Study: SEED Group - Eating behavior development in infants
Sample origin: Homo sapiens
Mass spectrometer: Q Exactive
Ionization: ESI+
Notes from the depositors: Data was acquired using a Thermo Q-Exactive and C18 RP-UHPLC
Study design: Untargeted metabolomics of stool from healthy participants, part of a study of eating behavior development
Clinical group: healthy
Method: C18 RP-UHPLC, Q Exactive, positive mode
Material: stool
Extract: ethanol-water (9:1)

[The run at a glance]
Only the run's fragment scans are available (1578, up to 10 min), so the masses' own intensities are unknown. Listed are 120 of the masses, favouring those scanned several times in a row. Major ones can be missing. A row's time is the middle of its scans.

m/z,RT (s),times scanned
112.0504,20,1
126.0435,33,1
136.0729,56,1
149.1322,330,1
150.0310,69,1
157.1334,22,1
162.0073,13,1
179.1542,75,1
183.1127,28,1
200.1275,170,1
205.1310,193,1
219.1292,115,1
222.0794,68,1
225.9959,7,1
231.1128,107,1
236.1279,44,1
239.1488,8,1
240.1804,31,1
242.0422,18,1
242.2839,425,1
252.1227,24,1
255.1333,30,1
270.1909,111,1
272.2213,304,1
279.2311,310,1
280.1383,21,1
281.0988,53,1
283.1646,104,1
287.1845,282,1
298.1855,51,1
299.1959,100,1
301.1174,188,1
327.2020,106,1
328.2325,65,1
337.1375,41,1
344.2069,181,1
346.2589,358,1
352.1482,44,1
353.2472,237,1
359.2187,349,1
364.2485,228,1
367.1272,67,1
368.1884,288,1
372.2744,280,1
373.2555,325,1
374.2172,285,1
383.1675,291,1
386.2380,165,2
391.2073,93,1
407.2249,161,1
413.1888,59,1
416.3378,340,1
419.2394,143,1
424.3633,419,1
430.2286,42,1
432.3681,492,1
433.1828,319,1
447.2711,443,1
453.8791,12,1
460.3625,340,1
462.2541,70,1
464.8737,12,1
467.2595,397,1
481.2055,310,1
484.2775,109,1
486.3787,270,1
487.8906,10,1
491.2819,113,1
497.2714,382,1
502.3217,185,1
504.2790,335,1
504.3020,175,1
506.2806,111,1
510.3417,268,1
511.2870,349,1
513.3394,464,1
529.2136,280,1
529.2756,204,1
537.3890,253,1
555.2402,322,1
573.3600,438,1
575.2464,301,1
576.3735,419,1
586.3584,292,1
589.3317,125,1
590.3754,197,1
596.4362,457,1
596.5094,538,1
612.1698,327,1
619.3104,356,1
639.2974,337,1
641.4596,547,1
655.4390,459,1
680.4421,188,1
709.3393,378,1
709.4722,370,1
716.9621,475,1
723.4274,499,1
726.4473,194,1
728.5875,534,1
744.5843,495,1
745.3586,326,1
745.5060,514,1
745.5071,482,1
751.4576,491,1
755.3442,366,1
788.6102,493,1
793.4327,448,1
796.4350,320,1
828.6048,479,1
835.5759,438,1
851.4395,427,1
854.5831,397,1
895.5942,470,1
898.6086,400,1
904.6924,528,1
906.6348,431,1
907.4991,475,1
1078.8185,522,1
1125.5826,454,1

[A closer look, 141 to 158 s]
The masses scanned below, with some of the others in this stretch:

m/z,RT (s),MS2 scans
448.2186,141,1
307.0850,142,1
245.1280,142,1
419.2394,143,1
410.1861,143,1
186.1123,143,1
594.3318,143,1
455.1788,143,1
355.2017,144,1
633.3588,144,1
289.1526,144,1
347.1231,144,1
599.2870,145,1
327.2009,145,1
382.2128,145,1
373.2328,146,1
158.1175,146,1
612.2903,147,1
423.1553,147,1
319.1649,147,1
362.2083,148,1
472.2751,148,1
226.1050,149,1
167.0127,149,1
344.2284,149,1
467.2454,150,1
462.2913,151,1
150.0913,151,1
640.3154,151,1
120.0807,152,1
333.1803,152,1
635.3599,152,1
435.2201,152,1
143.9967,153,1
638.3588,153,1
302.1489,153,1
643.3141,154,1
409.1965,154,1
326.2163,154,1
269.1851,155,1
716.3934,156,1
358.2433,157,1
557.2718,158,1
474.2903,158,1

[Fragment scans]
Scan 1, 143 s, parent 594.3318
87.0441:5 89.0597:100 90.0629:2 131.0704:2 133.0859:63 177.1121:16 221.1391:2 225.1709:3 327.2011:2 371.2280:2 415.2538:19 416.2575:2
Ion C24H52NO15+, likely [M+NH4]+ of C24H48O15; structure open. Likely class: Organooxygen compounds.
Peaks: 415.2538 C18H39O10+; 177.1121 C8H17O4+; 89.0597 C4H9O2+; 87.0441 C4H7O2+
Possible structures for C24H48O15 [M+NH4]+ (probability): OCCOCCOCCOCCOCCOCCOCCOCCOCCOC1OC(CO)C(O)C(O)C1O (in silico) (0.21); other (0.79)

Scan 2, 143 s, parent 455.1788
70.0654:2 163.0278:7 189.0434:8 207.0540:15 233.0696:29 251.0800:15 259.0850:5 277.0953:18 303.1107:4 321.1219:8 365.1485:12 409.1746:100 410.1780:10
Reads as metal adduct ion.

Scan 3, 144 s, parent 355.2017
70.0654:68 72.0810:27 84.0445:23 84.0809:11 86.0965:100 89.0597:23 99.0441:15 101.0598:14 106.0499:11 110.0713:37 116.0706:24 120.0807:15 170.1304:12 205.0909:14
Composition C21H27N2O3+; not identified further.
Peaks: 120.0807 C8H10N+; 116.0706 C5H10NO2+; 106.0499 C3H8NO3+; 101.0598 C5H9O2+; 99.0441 C5H7O2+; 86.0965 C5H12N+; 84.0809 C5H10N+; 84.0445 C4H6NO+; 72.0810 C4H10N+; 70.0654 C4H8N+

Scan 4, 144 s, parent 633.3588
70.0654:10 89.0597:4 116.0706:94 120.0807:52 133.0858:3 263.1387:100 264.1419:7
Best ion formula, uncertain: C31H49N6O8+. This spectrum alone may not be enough to confirm it.
Peaks: 263.1387 C14H19N2O3+; 120.0807 C8H10N+; 116.0706 C5H10NO2+; 70.0654 C4H8N+

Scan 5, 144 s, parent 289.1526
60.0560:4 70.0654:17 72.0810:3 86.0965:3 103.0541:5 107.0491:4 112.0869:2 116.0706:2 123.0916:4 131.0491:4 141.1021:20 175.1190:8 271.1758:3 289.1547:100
Ion C16H21N2O3+, likely [M+H]+ of C16H20N2O3; structure open.
Peaks: 289.1547 precursor; 141.1021 C7H13N2O+; 131.0491 C9H7O+; 123.0916 C7H11N2+; 116.0706 C5H10NO2+; 107.0491 C7H7O+; 103.0541 C8H7+; 86.0965 C5H12N+; 72.0810 C4H10N+; 70.0654 C4H8N+

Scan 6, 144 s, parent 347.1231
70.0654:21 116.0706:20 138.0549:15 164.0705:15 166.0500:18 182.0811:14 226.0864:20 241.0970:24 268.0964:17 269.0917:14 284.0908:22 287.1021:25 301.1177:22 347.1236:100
Best ion formula, uncertain: C17H19N2O6+.
Peaks: 347.1236 precursor; 301.1177 C16H17N2O4+ (loss of CH2O2); 287.1021 C15H15N2O4+ (loss of C2H4O2); 284.0908 C16H14NO4+ (loss of CH5NO2); 269.0917 C15H13N2O3+ (loss of C2H6O3); 268.0964 C16H14NO3+ (loss of CH5NO3); 241.0970 C14H13N2O2+; 226.0864 C14H12NO2+; 182.0811 C9H12NO3+; 166.0500 C8H8NO3+; 164.0705 C9H10NO2+; 138.0549 C7H8NO2+; 116.0706 C5H10NO2+; 70.0654 C4H8N+

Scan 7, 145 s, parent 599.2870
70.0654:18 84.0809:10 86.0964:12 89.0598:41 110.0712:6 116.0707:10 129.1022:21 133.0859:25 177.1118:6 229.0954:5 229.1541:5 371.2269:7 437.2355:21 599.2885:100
Appears at about the same time as scan 1, and together they fit one molecule, C24H48O15, as [M+NH4]+ there and [M+Na]+ here. Without that clue: Precursor loses C6H10O5 to 437.2355. Fragments with one fitting formula: 129.1022 C6H13N2O+, 116.0707 C5H10NO2+, 110.0712 C5H8N3+, 89.0598 C4H9O2+, 86.0964 C5H12N+, 84.0809 C5H10N+, 70.0654 C4H8N+. Commonly read as 89.0598 (polyethylene glycol unit), 86.0964 (leucine or isoleucine immonium), 84.0809 (lysine or pipecolate immonium), though other structures fit. Formula: undetermined. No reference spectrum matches.

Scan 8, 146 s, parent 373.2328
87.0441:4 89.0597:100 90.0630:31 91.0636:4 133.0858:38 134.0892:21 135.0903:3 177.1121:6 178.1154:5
Fragments with one fitting formula: 89.0597 C4H9O2+. Commonly read as 89.0597 (polyethylene glycol unit), though other structures fit. Formula: undetermined. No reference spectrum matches.

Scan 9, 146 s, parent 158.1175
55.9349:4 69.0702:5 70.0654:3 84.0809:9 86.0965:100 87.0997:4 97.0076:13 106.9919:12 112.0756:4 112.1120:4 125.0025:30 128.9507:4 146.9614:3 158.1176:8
Ion C8H16NO2+, likely [M+H]+ of C8H15NO2; structure open. A better scan would help confirm this.
Peaks: 158.1176 precursor; 112.0756 C6H10NO+ (loss of C2H6O); 86.0965 C5H12N+ (loss of C3H4O2); 84.0809 C5H10N+ (loss of C3H6O2); 69.0702 C5H9+ (loss of C3H7NO2)

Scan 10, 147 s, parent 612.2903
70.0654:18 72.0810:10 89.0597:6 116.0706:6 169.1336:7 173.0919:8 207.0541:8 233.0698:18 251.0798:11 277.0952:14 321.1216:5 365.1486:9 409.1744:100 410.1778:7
Fragments with one fitting formula: 173.0919 C7H13N2O3+, 169.1336 C9H17N2O+, 116.0706 C5H10NO2+, 89.0597 C4H9O2+, 72.0810 C4H10N+, 70.0654 C4H8N+. Commonly read as 70.0654 (proline immonium), though other structures fit. Formula: undetermined. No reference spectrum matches.

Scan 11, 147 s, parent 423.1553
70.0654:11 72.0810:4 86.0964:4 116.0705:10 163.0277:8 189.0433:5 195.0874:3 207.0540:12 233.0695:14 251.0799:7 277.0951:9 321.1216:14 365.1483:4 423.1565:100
Fragments with one fitting formula: 116.0705 C5H10NO2+, 86.0964 C5H12N+, 72.0810 C4H10N+, 70.0654 C4H8N+. Commonly read as 86.0964 (leucine or isoleucine immonium), 70.0654 (proline immonium), though other structures fit. Formula: undetermined. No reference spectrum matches.

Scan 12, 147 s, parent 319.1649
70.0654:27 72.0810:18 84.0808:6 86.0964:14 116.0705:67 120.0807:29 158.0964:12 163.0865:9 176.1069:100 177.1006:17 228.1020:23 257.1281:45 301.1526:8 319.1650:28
Ion C17H23N2O4+; neutral C17H22N2O4, RDBE 8; structure open.
Peaks: 319.1650 precursor; 257.1281 C15H17N2O2+ (loss of C2H6O2); 228.1020 C14H14NO2+ (loss of C3H9NO2); 176.1069 C11H14NO+; 163.0865 C9H11N2O+; 158.0964 C11H12N+; 120.0807 C8H10N+; 116.0705 C5H10NO2+; 86.0964 C5H12N+; 84.0808 C5H10N+; 72.0810 C4H10N+; 70.0654 C4H8N+

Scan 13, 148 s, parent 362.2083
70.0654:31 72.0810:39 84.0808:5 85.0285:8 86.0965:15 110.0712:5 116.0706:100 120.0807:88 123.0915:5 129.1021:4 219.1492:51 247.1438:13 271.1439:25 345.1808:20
[M+H]+ of C19H27N3O4; a weak lead is Val-Phe-Pro, CC(C)C(N)C(=O)NC(Cc1ccccc1)C(=O)N1CCCC1C(=O)O or something close to it. Likely class: Carboxylic acids and derivatives.
Peaks: 345.1808 C19H25N2O4+ (loss of NH3); 271.1439 C16H19N2O2+ (loss of C3H9NO2); 247.1438 C14H19N2O2+; 219.1492 C13H19N2O+; 129.1021 C6H13N2O+; 123.0915 C7H11N2+; 120.0807 C8H10N+; 116.0706 C5H10NO2+; 110.0712 C5H8N3+; 86.0965 C5H12N+; 85.0285 C4H5O2+; 84.0808 C5H10N+; 72.0810 C4H10N+; 70.0654 C4H8N+
Possible structures for C19H27N3O4 [M+H]+ (probability): Val-Phe-Pro, CC(C)C(N)C(=O)NC(Cc1ccccc1)C(=O)N1CCCC1C(=O)O (0.43); other (0.57)

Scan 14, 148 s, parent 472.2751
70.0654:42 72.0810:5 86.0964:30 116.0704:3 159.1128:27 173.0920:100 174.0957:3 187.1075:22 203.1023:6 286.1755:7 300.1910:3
Ion C21H38N5O7+, likely [M+H]+ of C21H37N5O7; structure open.
Peaks: 286.1755 C13H24N3O4+; 203.1023 C8H15N2O4+; 187.1075 C8H15N2O3+; 173.0920 C7H13N2O3+; 159.1128 C7H15N2O2+; 86.0964 C5H12N+; 72.0810 C4H10N+; 70.0654 C4H8N+

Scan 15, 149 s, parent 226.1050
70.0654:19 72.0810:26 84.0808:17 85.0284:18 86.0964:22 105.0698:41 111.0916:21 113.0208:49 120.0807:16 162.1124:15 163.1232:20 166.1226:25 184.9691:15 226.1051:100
Ion C9H17NNaO4+, likely [M+Na]+ of C9H17NO4; structure open. Likely class: Carboxylic acids and derivatives. Another ion of the same compound would help confirm this.
Peaks: 226.1051 precursor; 162.1124 C7H16NO3+ (loss of C2HNaO); 120.0807 C8H10N+; 113.0208 C3H6NaO3+; 105.0698 C8H9+; 86.0964 C5H12N+; 85.0284 C4H5O2+; 84.0808 C5H10N+; 72.0810 C4H10N+; 70.0654 C4H8N+

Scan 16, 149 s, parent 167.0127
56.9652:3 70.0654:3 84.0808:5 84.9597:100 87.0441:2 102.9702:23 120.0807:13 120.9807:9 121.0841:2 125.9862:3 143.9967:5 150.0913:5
Reads as calcium adduct ion (CaC5H7N2O2+).

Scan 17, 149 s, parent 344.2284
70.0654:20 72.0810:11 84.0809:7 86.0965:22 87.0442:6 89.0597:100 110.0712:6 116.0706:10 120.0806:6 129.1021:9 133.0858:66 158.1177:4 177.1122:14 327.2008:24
Composition C14H34NO8+; not identified further. Likely class: Organooxygen compounds.
Peaks: 327.2008 C14H31O8+ (loss of NH3); 177.1122 C8H17O4+; 89.0597 C4H9O2+; 87.0442 C4H7O2+

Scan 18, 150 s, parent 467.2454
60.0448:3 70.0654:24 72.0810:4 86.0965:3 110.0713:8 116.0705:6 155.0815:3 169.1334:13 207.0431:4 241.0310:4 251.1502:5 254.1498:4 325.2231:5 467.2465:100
Fragments with one fitting formula: 169.1334 C9H17N2O+, 155.0815 C7H11N2O2+, 116.0705 C5H10NO2+, 110.0713 C5H8N3+, 86.0965 C5H12N+, 72.0810 C4H10N+, 70.0654 C4H8N+, 60.0448 C2H6NO+. Commonly read as 110.0713 (histidine immonium), 70.0654 (proline immonium), though other structures fit. Formula candidates: C17H35N6O9+, score 0.09. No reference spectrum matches.

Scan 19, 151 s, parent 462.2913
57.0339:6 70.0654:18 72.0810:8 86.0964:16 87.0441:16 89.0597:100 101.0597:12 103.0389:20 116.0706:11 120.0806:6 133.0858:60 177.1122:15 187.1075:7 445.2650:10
Ion C19H44NO11+, likely [M+NH4]+ of C19H40O11; structure open.
Peaks: 445.2650 C19H41O11+ (loss of NH3); 177.1122 C8H17O4+; 103.0389 C4H7O3+; 101.0597 C5H9O2+; 89.0597 C4H9O2+; 87.0441 C4H7O2+; 57.0339 C3H5O+

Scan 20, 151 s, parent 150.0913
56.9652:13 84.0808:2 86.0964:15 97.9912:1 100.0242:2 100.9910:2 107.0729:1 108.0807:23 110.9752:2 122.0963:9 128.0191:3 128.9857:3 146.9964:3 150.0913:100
Best ion formula, uncertain: C9H12NO+.

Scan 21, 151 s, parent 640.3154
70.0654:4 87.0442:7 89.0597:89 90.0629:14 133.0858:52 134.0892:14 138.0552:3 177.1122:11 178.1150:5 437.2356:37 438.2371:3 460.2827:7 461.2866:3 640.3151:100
Ion C26H51NNaO15+, likely [M+Na]+ of C26H51NO15; structure open. Another ion of the same compound would help confirm this.
Peaks: 640.3151 precursor; 437.2356 C18H38NaO10+; 177.1122 C8H17O4+; 89.0597 C4H9O2+; 87.0442 C4H7O2+; 70.0654 C4H8N+

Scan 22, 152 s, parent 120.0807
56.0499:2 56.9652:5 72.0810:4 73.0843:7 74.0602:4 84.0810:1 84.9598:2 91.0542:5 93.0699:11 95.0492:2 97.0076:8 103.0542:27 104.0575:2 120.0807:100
Composition C8H10N+; not identified further. A better scan would help confirm this.
Peaks: 120.0807 precursor; 103.0542 C8H7+ (loss of NH3); 93.0699 C7H9+ (loss of HCN); 91.0542 C7H7+ (loss of CH3N); 56.0499 C3H6N+ (loss of C5H4)

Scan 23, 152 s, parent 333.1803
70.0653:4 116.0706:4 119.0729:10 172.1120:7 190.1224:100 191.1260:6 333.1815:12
Ion C18H25N2O4+, likely [M+H]+ of C18H24N2O4; structure open. Likely class: Carboxylic acids and derivatives.
Peaks: 333.1815 precursor; 190.1224 C12H16NO+; 172.1120 C12H14N+; 119.0729 C8H9N+•; 70.0653 C4H8N+

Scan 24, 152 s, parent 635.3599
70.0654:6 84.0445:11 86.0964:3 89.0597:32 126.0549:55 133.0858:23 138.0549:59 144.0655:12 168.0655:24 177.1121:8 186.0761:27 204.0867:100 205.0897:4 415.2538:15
Appears at about the same time as scan 21, and together they fit one molecule, C26H51NO15, as [M+Na]+ there and [M+NH4]+ here. That would make the ion C26H55N2O15+.
Peaks: 415.2538 C18H39O10+; 204.0867 C8H14NO5+; 186.0761 C8H12NO4+; 177.1121 C8H17O4+; 168.0655 C8H10NO3+; 144.0655 C6H10NO3+; 138.0549 C7H8NO2+; 126.0549 C6H8NO2+; 89.0597 C4H9O2+; 84.0445 C4H6NO+; 70.0654 C4H8N+
Possible structures for C26H51NO15 [M+NH4]+ (probability): CC(=O)NC1C(OCCOCCOCCOCCOCCOCCOCCOCCOCCO)OC(CO)C(O)C1O (in silico) (0.17); other (0.83)

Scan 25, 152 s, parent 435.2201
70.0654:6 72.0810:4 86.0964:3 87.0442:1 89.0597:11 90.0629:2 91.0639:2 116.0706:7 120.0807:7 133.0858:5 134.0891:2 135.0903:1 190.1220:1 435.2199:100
Fragments with one fitting formula: 120.0807 C8H10N+, 116.0706 C5H10NO2+, 89.0597 C4H9O2+, 87.0442 C4H7O2+, 86.0964 C5H12N+, 72.0810 C4H10N+, 70.0654 C4H8N+. Commonly read as 120.0807 (phenylalanine immonium), 89.0597 (polyethylene glycol unit), 86.0964 (leucine or isoleucine immonium), though other structures fit. Formula: undetermined. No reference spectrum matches.

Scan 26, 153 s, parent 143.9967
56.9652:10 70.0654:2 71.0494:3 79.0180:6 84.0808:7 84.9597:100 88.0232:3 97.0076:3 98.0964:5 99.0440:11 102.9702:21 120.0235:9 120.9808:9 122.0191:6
Fragments with one fitting formula: 79.0180 C5H3O+. Formula: undetermined. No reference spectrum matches.

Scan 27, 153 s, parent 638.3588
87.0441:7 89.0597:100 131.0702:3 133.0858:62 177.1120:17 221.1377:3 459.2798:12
Ion C26H56NO16+, likely [M+NH4]+ of C26H52O16; structure open. Likely class: Organooxygen compounds.
Peaks: 459.2798 C20H43O11+; 177.1120 C8H17O4+; 89.0597 C4H9O2+; 87.0441 C4H7O2+
Possible structures for C26H52O16 [M+NH4]+ (probability): OCCOCCOCCOCCOCCOCCOCCOCCOCCOCCOC1OC(CO)C(O)C(O)C1O (in silico) (0.18); OCCOCCOCCOCCOCCOCCOCCOCCOCCOCCOCC1OC(O)C(O)C(O)C1O (0.04); other (0.78)

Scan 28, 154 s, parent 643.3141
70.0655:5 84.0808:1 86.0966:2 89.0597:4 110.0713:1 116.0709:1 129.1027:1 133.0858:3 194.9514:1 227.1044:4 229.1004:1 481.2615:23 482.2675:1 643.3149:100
Elutes with scan 27, and together they fit one molecule, C26H52O16, as [M+NH4]+ there and [M+Na]+ here. Going by this scan only: Precursor loses C6H10O5 to 481.2615. Fragments with one fitting formula: 116.0709 C5H10NO2+, 89.0597 C4H9O2+, 86.0966 C5H12N+, 70.0655 C4H8N+. Commonly read as 89.0597 (polyethylene glycol unit), 70.0655 (proline immonium), though other structures fit. Formula: undetermined. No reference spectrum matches.

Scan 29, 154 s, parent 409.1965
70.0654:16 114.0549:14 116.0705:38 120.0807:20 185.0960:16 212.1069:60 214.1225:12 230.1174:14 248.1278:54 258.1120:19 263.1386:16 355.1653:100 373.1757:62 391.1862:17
Ion C20H29N2O7+, likely [M+H]+ of C20H28N2O7; structure open. Likely class: Carboxylic acids and derivatives.
Peaks: 391.1862 C20H27N2O6+ (loss of H2O); 373.1757 C20H25N2O5+ (loss of 2 H2O); 355.1653 C20H23N2O4+ (loss of 3 H2O); 263.1386 C14H19N2O3+; 258.1120 C15H16NO3+; 248.1278 C14H18NO3+; 230.1174 C14H16NO2+; 214.1225 C14H16NO+; 212.1069 C14H14NO+; 185.0960 C13H13O+; 120.0807 C8H10N+; 116.0705 C5H10NO2+; 114.0549 C5H8NO2+; 70.0654 C4H8N+

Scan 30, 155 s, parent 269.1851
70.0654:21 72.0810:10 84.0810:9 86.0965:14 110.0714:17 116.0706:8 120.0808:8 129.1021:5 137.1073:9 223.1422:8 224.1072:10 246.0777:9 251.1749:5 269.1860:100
Precursor loses H2O to 251.1749. Fragments with one fitting formula: 137.1073 C8H13N2+, 129.1021 C6H13N2O+, 120.0808 C8H10N+, 116.0706 C5H10NO2+, 86.0965 C5H12N+, 84.0810 C5H10N+, 72.0810 C4H10N+, 70.0654 C4H8N+. Commonly read as 120.0808 (phenylalanine immonium), 86.0965 (leucine or isoleucine immonium), 84.0810 (lysine or pipecolate immonium), though other structures fit. Formula: undetermined. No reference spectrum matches.

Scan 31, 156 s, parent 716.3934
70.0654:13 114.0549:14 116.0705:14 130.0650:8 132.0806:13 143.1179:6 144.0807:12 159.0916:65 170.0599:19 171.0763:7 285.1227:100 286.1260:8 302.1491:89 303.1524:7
Fragments with one fitting formula: 171.0763 C7H11N2O3+, 159.0916 C10H11N2+, 144.0807 C10H10N+, 143.1179 C7H15N2O+, 132.0806 C9H10N+, 130.0650 C9H8N+, 116.0705 C5H10NO2+, 114.0549 C5H8NO2+, 70.0654 C4H8N+. Commonly read as 159.0916 (tryptophan immonium), though other structures fit. Formula: undetermined. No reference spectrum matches.

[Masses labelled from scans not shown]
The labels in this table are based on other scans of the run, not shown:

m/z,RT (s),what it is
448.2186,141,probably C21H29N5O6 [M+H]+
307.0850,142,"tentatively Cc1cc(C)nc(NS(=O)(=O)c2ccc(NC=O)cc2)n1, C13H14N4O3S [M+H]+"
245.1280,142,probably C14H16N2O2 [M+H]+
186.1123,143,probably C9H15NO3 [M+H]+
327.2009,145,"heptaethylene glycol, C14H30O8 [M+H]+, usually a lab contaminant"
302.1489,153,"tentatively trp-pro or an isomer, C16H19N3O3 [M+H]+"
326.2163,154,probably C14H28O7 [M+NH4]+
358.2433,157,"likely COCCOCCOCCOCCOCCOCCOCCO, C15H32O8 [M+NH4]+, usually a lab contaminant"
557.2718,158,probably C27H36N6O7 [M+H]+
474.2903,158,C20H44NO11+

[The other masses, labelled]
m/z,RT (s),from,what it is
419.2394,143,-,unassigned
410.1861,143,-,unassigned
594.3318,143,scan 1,"probably C24H48O15 [M+NH4]+, in a PEG-type series, so probably a contaminant"
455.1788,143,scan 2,probably a metal adduct ion
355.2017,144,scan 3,C21H27N2O3+
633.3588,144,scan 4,tentatively C31H49N6O8+
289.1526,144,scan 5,probably C16H20N2O3 [M+H]+
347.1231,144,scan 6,tentatively C17H19N2O6+
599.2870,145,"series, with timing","probably [M+Na]+ of the molecule that gives 594.3318 (C24H48O15), in a PEG-type series, so probably a contaminant"
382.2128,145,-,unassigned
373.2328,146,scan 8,unassigned
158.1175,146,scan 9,probably C8H15NO2 [M+H]+
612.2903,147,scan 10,unassigned
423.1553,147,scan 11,unassigned
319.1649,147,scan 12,C17H23N2O4+
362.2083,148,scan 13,"tentatively Val-Phe-Pro or an isomer, C19H27N3O4 [M+H]+"
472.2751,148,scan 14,probably C21H37N5O7 [M+H]+
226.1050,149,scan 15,probably C9H17NO4 [M+Na]+
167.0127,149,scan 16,probably a calcium adduct ion
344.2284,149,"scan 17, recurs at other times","C14H34NO8+ (perhaps background, or a peak's tail)"
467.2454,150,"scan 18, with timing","probably [M+Na]+ of the molecule that gives 462.2913 (C19H40O11), in a PEG-type series, so probably a contaminant"
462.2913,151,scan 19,"probably C19H40O11 [M+NH4]+, in a PEG-type series, so probably a contaminant"
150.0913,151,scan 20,tentatively C9H12NO+
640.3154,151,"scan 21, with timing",probably [M+Na]+ of the molecule that gives 635.3599 (C26H51NO15)
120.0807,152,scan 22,probably C8H10N+
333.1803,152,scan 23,probably C18H24N2O4 [M+H]+
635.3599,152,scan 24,probably C26H51NO15 [M+NH4]+
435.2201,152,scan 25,unassigned
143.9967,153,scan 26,unassigned
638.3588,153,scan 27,"probably C26H52O16 [M+NH4]+, in a PEG-type series, so probably a contaminant"
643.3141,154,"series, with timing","probably [M+Na]+ of the molecule that gives 638.3588 (C26H52O16), in a PEG-type series, so probably a contaminant"
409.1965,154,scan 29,probably C20H28N2O7 [M+H]+
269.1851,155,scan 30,unassigned
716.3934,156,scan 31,unassigned

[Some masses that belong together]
- At 143 s, 2 masses probably come from one molecule, C24H48O15, in a PEG-type series, so probably a contaminant: 594.3318 [M+NH4]+ and 599.2870 [M+Na]+.
- At 151 s, 2 masses probably come from one molecule, C19H40O11, in a PEG-type series, so probably a contaminant: 462.2913 [M+NH4]+ and 467.2454 [M+Na]+.
- At 152 s, 2 masses probably come from one molecule, C26H51NO15: 635.3599 [M+NH4]+ and 640.3154 [M+Na]+.
- At 153 s, 2 masses probably come from one molecule, C26H52O16, in a PEG-type series, so probably a contaminant: 638.3588 [M+NH4]+ and 643.3141 [M+Na]+.